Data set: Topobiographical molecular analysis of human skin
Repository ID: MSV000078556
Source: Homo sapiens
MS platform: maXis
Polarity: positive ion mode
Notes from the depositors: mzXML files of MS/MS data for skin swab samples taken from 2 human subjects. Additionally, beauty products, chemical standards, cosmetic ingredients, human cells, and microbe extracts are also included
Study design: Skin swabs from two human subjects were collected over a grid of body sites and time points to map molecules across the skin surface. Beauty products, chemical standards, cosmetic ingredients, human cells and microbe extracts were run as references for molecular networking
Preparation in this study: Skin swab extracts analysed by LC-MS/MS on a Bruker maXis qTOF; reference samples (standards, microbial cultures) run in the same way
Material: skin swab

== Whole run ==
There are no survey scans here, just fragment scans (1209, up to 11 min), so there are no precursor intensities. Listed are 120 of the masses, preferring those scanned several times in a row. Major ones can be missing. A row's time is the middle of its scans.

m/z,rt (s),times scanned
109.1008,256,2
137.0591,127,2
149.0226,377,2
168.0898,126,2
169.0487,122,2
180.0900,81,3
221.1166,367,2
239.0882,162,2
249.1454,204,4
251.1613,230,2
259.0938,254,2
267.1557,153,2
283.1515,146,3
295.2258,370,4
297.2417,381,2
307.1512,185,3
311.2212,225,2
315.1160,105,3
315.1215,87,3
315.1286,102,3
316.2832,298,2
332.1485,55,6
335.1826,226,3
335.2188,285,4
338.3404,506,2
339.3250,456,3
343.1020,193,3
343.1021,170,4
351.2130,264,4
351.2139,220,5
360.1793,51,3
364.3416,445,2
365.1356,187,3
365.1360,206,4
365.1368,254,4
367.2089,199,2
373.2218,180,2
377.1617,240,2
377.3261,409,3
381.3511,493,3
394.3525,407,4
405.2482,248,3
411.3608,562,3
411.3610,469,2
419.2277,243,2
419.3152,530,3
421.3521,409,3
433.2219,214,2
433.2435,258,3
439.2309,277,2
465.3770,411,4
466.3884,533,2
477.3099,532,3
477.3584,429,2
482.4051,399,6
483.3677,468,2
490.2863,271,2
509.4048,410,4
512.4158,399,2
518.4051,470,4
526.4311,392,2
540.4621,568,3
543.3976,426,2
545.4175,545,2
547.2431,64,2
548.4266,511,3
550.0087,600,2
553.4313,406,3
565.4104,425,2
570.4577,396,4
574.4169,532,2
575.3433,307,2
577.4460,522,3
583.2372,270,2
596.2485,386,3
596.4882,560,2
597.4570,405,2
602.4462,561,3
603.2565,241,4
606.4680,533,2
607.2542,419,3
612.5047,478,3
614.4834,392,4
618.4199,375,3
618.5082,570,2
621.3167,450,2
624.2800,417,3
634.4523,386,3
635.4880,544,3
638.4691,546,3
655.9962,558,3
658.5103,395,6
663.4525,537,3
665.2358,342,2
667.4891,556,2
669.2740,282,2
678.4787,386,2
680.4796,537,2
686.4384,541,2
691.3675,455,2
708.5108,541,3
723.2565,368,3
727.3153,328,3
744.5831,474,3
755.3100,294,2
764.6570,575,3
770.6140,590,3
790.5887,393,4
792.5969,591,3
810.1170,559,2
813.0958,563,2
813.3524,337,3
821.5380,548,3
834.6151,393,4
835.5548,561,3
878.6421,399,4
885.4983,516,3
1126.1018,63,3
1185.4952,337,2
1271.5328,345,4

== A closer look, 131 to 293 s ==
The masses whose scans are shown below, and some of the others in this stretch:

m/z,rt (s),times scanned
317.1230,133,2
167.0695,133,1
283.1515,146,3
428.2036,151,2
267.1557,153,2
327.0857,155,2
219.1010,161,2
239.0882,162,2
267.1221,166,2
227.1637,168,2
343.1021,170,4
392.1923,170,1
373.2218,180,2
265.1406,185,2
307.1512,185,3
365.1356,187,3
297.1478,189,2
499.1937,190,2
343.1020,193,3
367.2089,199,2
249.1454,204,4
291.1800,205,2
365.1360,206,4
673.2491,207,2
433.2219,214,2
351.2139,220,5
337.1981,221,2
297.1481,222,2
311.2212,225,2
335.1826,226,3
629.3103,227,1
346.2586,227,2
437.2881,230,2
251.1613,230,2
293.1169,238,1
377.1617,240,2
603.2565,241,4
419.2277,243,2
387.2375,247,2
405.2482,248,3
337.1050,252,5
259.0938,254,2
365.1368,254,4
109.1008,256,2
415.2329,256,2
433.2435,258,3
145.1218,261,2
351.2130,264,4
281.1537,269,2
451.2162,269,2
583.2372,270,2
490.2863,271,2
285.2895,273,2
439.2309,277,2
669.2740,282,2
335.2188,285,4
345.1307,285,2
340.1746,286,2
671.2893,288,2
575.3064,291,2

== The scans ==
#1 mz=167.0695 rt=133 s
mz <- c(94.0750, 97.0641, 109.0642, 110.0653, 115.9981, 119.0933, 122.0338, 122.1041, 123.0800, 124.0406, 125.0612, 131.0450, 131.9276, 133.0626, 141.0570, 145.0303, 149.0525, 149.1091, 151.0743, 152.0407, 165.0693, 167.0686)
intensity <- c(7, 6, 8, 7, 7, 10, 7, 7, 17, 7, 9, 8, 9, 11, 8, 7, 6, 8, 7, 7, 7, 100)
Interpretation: Ion formula probably C9H11O3+. A better scan would help confirm this.

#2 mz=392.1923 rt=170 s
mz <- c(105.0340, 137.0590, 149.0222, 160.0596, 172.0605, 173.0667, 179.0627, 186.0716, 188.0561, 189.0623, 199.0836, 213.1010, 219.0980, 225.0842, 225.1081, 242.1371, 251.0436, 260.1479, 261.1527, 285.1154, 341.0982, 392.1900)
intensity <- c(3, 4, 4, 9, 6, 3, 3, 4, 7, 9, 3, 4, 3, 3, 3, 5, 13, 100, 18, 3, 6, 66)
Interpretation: Ion C18H26N5O5+, likely [M+H]+ of C18H25N5O5; structure open. Likely class: Purine nucleosides.
Fragment ions:
213.1010 = C13H13N2O+
Ranked candidates for C18H25N5O5 [M+H]+:
CCCCCC(O)c1cnc2c3ncn(C4OC(CO)C(O)C4O)c3ncn12 (in silico) 19%
CCCCCC(O)C#Cc1nc(N)c2ncn(C3OC(CO)C(O)C3O)c2n1 12%
other 69%

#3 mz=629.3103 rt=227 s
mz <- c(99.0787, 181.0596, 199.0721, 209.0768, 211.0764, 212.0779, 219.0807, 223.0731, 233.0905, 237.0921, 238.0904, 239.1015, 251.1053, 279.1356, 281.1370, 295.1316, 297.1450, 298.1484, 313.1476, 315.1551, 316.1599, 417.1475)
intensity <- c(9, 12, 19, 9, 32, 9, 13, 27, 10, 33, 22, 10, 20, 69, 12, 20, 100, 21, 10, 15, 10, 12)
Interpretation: Ion formula C38H45O8+; adduct and structure open.
Fragment ions:
417.1475 = C22H25O8+
315.1551 = C19H23O4+
297.1450 = C19H21O3+
295.1316 = C19H19O3+
281.1370 = C15H21O5+
279.1356 = C19H19O2+
251.1053 = C17H15O2+
237.0921 = C16H13O2+
223.0731 = C15H11O2+
219.0807 = C16H11O+
211.0764 = C14H11O2+
199.0721 = C13H11O2+
99.0787 = C6H11O+

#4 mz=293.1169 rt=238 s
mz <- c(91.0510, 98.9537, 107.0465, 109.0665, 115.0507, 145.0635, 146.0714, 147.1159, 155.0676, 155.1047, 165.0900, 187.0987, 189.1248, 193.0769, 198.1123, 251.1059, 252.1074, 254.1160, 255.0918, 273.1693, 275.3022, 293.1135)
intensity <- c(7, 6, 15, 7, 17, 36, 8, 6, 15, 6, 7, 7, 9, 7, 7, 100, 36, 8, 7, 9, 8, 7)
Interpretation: Ion formula C19H17O3+; adduct and structure open.
Fragment ions:
293.1135 = C19H17O3+ (precursor)
251.1059 = C17H15O2+ (C2H2O lost)
155.0676 = C8H11O3+
145.0635 = C10H9O+

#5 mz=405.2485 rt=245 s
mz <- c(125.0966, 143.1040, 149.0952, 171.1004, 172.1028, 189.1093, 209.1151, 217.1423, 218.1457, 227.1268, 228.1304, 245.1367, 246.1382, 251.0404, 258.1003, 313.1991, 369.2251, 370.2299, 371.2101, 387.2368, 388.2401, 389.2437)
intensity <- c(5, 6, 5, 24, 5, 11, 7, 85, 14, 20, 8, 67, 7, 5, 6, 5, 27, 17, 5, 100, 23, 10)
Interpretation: Ion formula probably C20H37O8+.
Fragment ions:
387.2368 = C20H35O7+ (H2O lost)
369.2251 = C20H33O6+ (2 H2O lost)
313.1991 = C17H29O5+ (C3H8O3 lost)
245.1367 = C12H21O5+
227.1268 = C12H19O4+
217.1423 = C11H21O4+
209.1151 = C12H17O3+
189.1093 = C9H17O4+
171.1004 = C9H15O3+
149.0952 = C10H13O+
143.1040 = C8H15O2+
125.0966 = C8H13O+

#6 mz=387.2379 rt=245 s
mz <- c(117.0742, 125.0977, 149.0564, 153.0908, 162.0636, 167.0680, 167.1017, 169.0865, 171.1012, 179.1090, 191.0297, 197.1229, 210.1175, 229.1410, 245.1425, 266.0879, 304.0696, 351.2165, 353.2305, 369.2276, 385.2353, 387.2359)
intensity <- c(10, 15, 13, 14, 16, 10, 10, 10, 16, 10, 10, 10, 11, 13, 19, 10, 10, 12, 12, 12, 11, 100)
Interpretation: Ion formula C20H35O7+; adduct and structure open. Another ion of the same compound would help confirm this.

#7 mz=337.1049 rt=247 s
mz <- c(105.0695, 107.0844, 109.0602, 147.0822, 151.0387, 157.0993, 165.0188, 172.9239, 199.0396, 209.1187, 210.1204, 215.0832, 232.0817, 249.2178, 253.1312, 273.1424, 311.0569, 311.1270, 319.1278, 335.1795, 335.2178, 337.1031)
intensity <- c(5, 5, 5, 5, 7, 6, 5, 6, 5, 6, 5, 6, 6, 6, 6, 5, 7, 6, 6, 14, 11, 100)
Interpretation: Ion formula probably C18H18NaO5+. Another ion of the same compound would help confirm this.

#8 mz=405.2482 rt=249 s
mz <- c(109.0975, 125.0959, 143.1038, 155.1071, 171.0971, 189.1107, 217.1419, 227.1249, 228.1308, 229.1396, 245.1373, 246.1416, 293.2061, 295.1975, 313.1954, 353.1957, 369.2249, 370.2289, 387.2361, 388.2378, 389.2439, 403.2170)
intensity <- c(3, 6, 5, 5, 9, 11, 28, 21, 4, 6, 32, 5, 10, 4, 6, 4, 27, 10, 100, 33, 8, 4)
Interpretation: Ion formula probably C20H37O8+.
Fragment ions:
387.2361 = C20H35O7+ (H2O lost)
369.2249 = C20H33O6+ (2 H2O lost)
293.2061 = C18H29O3+
245.1373 = C12H21O5+
229.1396 = C12H21O4+
227.1249 = C12H19O4+
217.1419 = C11H21O4+
189.1107 = C9H17O4+
155.1071 = C9H15O2+
125.0959 = C8H13O+

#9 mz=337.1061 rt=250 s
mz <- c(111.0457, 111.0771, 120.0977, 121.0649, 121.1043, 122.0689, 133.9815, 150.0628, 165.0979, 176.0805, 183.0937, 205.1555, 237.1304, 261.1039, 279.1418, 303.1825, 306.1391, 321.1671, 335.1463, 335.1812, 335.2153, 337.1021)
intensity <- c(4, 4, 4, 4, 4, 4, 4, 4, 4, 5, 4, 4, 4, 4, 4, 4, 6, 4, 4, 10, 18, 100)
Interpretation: Ion formula probably C18H18NaO5+. Another ion of the same compound would help confirm this.

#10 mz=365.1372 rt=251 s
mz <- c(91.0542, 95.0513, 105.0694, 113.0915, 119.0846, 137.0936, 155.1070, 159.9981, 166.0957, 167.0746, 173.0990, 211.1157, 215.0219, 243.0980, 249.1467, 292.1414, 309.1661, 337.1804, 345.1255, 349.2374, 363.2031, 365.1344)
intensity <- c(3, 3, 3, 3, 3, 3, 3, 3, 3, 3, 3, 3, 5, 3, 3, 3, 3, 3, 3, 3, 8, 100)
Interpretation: Ion formula C20H22NaO5+; adduct and structure open. Another ion of the same compound would help confirm this.

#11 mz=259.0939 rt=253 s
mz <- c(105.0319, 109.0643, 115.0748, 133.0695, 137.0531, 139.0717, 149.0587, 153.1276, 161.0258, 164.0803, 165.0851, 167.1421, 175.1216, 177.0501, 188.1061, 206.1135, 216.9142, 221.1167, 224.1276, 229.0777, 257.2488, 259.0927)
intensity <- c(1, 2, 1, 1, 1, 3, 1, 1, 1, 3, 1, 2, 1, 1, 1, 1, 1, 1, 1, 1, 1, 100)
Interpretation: Ion formula C13H16NaO4+; adduct and structure open. Another ion of the same compound would help confirm this.

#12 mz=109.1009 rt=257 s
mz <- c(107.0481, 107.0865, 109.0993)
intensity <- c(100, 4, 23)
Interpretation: Ion formula probably C8H13+. A better scan would help confirm this. Much of the strong signal is not assigned to this ion.

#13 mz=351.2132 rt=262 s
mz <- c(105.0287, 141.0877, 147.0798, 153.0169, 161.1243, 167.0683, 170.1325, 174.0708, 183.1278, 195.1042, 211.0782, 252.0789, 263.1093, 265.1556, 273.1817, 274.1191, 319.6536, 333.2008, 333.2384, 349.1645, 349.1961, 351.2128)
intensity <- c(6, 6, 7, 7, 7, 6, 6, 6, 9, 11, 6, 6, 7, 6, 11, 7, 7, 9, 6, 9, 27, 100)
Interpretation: Ion formula probably C18H32NaO5+. Another ion of the same compound would help confirm this.

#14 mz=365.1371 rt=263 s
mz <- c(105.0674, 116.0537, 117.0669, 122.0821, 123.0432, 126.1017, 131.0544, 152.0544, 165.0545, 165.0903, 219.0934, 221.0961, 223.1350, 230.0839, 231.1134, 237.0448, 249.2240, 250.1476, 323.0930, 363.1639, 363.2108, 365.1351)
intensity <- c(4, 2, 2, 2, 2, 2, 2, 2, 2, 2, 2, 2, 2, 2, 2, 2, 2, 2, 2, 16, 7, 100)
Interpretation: Ion formula probably C20H22NaO5+. Another ion of the same compound would help confirm this.

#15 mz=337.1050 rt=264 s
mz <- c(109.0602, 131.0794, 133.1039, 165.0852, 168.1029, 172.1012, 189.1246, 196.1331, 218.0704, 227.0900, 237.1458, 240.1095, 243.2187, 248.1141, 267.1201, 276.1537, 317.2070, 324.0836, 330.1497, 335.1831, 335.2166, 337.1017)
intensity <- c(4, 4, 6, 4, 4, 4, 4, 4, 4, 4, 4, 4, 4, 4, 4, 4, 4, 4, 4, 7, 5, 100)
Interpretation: Ion formula probably C18H18NaO5+. Another ion of the same compound would help confirm this.

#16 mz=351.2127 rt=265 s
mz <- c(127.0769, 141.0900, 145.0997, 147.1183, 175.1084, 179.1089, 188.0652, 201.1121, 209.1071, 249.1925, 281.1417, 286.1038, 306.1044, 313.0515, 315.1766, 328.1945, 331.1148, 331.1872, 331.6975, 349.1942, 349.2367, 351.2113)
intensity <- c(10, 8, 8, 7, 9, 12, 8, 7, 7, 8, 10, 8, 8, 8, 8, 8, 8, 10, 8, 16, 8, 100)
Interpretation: Ion formula probably C18H32NaO5+. Another ion of the same compound would help confirm this.

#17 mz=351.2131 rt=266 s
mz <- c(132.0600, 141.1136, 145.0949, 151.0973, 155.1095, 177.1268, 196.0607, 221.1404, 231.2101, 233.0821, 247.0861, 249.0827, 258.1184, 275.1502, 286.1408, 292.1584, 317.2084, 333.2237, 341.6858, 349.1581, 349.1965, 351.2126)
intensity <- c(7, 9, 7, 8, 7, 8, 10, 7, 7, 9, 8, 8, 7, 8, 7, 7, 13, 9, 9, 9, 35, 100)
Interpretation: Ion formula probably C18H32NaO5+. Another ion of the same compound would help confirm this.

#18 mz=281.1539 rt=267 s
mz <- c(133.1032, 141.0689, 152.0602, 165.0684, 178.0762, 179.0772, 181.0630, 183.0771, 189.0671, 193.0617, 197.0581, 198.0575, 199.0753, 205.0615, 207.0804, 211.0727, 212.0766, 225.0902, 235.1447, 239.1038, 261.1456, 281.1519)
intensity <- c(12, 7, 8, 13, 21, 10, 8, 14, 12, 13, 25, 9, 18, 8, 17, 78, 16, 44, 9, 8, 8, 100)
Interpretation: Ion formula probably C19H21O2+.
Fragment ions:
281.1519 = C19H21O2+ (precursor)
239.1038 = C16H15O2+ (C3H6 lost)
235.1447 = C18H19+ (CH2O2 lost)
225.0902 = C15H13O2+ (C4H8 lost)
211.0727 = C14H11O2+ (C5H10 lost)
207.0804 = C15H11O+ (C4H10O lost)
199.0753 = C13H11O2+ (C6H10 lost)
197.0581 = C13H9O2+ (C6H12 lost)
193.0617 = C14H9O+ (C5H12O lost)
181.0630 = C13H9O+
165.0684 = C13H9+
141.0689 = C11H9+

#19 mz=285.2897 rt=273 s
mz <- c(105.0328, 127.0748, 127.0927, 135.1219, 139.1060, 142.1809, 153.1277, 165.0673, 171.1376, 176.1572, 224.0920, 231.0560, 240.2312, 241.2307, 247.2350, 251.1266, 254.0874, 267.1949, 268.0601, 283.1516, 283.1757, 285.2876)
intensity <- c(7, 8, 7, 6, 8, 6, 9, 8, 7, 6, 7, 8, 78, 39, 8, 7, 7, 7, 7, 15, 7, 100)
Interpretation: Ion formula probably C17H37N2O+. A better scan would help confirm this.

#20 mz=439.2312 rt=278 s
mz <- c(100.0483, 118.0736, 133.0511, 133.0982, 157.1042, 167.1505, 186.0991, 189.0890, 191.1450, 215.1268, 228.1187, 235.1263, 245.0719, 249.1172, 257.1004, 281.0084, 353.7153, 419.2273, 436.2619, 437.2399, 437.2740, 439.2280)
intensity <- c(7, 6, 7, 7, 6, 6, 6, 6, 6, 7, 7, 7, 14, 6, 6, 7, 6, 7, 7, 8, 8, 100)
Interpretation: Ion formula probably C21H36NaO8+. Another ion of the same compound would help confirm this.

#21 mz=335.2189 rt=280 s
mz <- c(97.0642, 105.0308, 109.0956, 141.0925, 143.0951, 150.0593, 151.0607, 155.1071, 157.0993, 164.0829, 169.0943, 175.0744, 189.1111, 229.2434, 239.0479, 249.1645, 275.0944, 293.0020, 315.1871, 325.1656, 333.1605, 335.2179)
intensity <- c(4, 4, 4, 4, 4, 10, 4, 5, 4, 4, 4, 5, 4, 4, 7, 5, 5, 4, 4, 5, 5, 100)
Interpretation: Ion formula probably C20H31O4+. A better scan would help confirm this.

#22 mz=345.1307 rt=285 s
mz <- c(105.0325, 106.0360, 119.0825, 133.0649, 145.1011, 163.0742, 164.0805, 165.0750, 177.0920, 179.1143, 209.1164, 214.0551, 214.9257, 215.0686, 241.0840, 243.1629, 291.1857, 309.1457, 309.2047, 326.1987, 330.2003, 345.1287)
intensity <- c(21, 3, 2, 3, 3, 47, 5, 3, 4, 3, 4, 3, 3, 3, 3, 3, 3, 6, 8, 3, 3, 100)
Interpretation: Ion formula probably C19H21O6+. A better scan would help confirm this.
Fragment ions:
345.1287 = C19H21O6+ (precursor)
241.0840 = C15H13O3+
215.0686 = C13H11O3+
209.1164 = C12H17O3+
177.0920 = C11H13O2+
165.0750 = C6H13O5+
163.0742 = C10H11O2+
145.1011 = C11H13+
133.0649 = C9H9O+
105.0325 = C7H5O+

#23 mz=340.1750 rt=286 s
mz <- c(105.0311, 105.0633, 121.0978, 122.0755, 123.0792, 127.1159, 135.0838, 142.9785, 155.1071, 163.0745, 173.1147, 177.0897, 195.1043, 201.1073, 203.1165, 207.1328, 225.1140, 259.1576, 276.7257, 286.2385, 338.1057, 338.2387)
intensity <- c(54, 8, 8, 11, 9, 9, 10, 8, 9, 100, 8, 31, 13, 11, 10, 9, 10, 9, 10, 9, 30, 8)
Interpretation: Ion C17H26NO6+, likely [M+NH4]+ of C17H22O6; structure open. A better scan would help confirm this.
Fragment ions:
177.0897 = C11H13O2+
173.1147 = C9H17O3+
163.0745 = C10H11O2+
155.1071 = C9H15O2+
123.0792 = C8H11O+
105.0311 = C7H5O+

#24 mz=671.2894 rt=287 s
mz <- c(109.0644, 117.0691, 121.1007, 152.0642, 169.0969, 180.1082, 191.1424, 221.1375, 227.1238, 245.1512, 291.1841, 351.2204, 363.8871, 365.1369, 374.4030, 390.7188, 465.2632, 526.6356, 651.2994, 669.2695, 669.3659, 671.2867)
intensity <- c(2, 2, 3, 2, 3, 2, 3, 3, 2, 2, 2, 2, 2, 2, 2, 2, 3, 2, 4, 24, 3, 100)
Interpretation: Ion formula C30H48NaO15+; adduct and structure open. Another ion of the same compound would help confirm this.

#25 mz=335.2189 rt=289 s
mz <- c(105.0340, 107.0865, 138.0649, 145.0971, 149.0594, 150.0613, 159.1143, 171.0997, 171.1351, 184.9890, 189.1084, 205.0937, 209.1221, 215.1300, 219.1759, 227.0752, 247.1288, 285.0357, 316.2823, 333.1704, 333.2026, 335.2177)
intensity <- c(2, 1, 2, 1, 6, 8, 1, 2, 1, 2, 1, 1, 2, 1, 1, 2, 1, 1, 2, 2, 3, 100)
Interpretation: Ion formula probably C20H31O4+. A better scan would help confirm this.

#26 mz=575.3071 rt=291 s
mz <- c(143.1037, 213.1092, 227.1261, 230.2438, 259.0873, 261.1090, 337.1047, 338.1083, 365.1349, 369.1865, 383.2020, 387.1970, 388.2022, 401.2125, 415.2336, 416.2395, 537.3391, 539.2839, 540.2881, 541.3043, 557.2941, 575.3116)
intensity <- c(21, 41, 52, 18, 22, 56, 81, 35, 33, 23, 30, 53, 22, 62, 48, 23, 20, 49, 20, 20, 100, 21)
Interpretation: Ion formula probably C28H47O12+.
Fragment ions:
557.2941 = C28H45O11+ (H2O lost)
539.2839 = C28H43O10+ (2 H2O lost)
415.2336 = C21H35O8+
401.2125 = C20H33O8+
387.1970 = C19H31O8+
383.2020 = C20H31O7+
369.1865 = C19H29O7+
261.1090 = C15H17O4+
227.1261 = C12H19O4+
213.1092 = C11H17O4+

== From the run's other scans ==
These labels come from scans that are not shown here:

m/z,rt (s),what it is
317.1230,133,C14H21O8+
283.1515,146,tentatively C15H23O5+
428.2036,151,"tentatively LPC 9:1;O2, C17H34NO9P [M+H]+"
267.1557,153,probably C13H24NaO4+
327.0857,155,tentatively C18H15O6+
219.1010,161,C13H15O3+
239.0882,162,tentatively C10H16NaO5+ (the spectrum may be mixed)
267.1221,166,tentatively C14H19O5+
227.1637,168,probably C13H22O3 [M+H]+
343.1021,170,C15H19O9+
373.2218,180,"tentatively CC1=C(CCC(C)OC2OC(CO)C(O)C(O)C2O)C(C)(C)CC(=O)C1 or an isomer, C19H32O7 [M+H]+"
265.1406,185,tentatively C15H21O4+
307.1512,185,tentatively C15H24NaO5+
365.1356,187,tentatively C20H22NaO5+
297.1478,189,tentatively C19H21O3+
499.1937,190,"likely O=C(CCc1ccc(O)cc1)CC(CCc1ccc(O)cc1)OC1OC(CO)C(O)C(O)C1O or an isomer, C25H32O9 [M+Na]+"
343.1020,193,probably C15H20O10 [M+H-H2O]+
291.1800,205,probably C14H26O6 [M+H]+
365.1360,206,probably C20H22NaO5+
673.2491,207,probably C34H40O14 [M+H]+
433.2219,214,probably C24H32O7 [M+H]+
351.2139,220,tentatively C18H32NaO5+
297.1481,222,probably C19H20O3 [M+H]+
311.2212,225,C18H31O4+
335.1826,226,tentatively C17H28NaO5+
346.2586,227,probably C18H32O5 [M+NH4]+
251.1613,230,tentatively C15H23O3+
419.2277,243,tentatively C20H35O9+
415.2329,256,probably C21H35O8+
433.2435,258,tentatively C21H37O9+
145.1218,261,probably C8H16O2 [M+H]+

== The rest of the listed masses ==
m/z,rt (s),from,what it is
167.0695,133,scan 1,tentatively C9H11O3+
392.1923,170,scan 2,probably C18H25N5O5 [M+H]+
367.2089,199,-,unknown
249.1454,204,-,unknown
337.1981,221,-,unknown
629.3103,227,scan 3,C38H45O8+
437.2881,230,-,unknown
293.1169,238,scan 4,C19H17O3+
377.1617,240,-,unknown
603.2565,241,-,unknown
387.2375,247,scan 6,probably C20H35O7+
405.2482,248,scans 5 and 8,tentatively C20H37O8+
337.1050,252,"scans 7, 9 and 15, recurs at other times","tentatively C18H18NaO5+ (perhaps background, or a peak's tail)"
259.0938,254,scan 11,probably C13H16NaO4+
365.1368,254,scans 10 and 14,probably C20H22NaO5+
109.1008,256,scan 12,tentatively C8H13+ (the spectrum may be mixed)
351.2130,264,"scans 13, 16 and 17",tentatively C18H32NaO5+
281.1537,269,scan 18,tentatively C19H21O2+
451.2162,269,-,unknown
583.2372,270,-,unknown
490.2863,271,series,"likely a PEG-type polymer or detergent, one of a series 44.026 Da apart in neutral mass"
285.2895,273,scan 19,tentatively C17H37N2O+
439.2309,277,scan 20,tentatively C21H36NaO8+
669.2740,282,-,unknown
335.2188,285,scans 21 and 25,tentatively C20H31O4+
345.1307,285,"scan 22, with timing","tentatively C19H21O6+, though it may just be [M+Na]+ of the molecule that gives 340.1746 (C17H22O6)"
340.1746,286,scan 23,probably C17H22O6 [M+NH4]+
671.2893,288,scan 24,probably C30H48NaO15+
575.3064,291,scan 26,tentatively C28H47O12+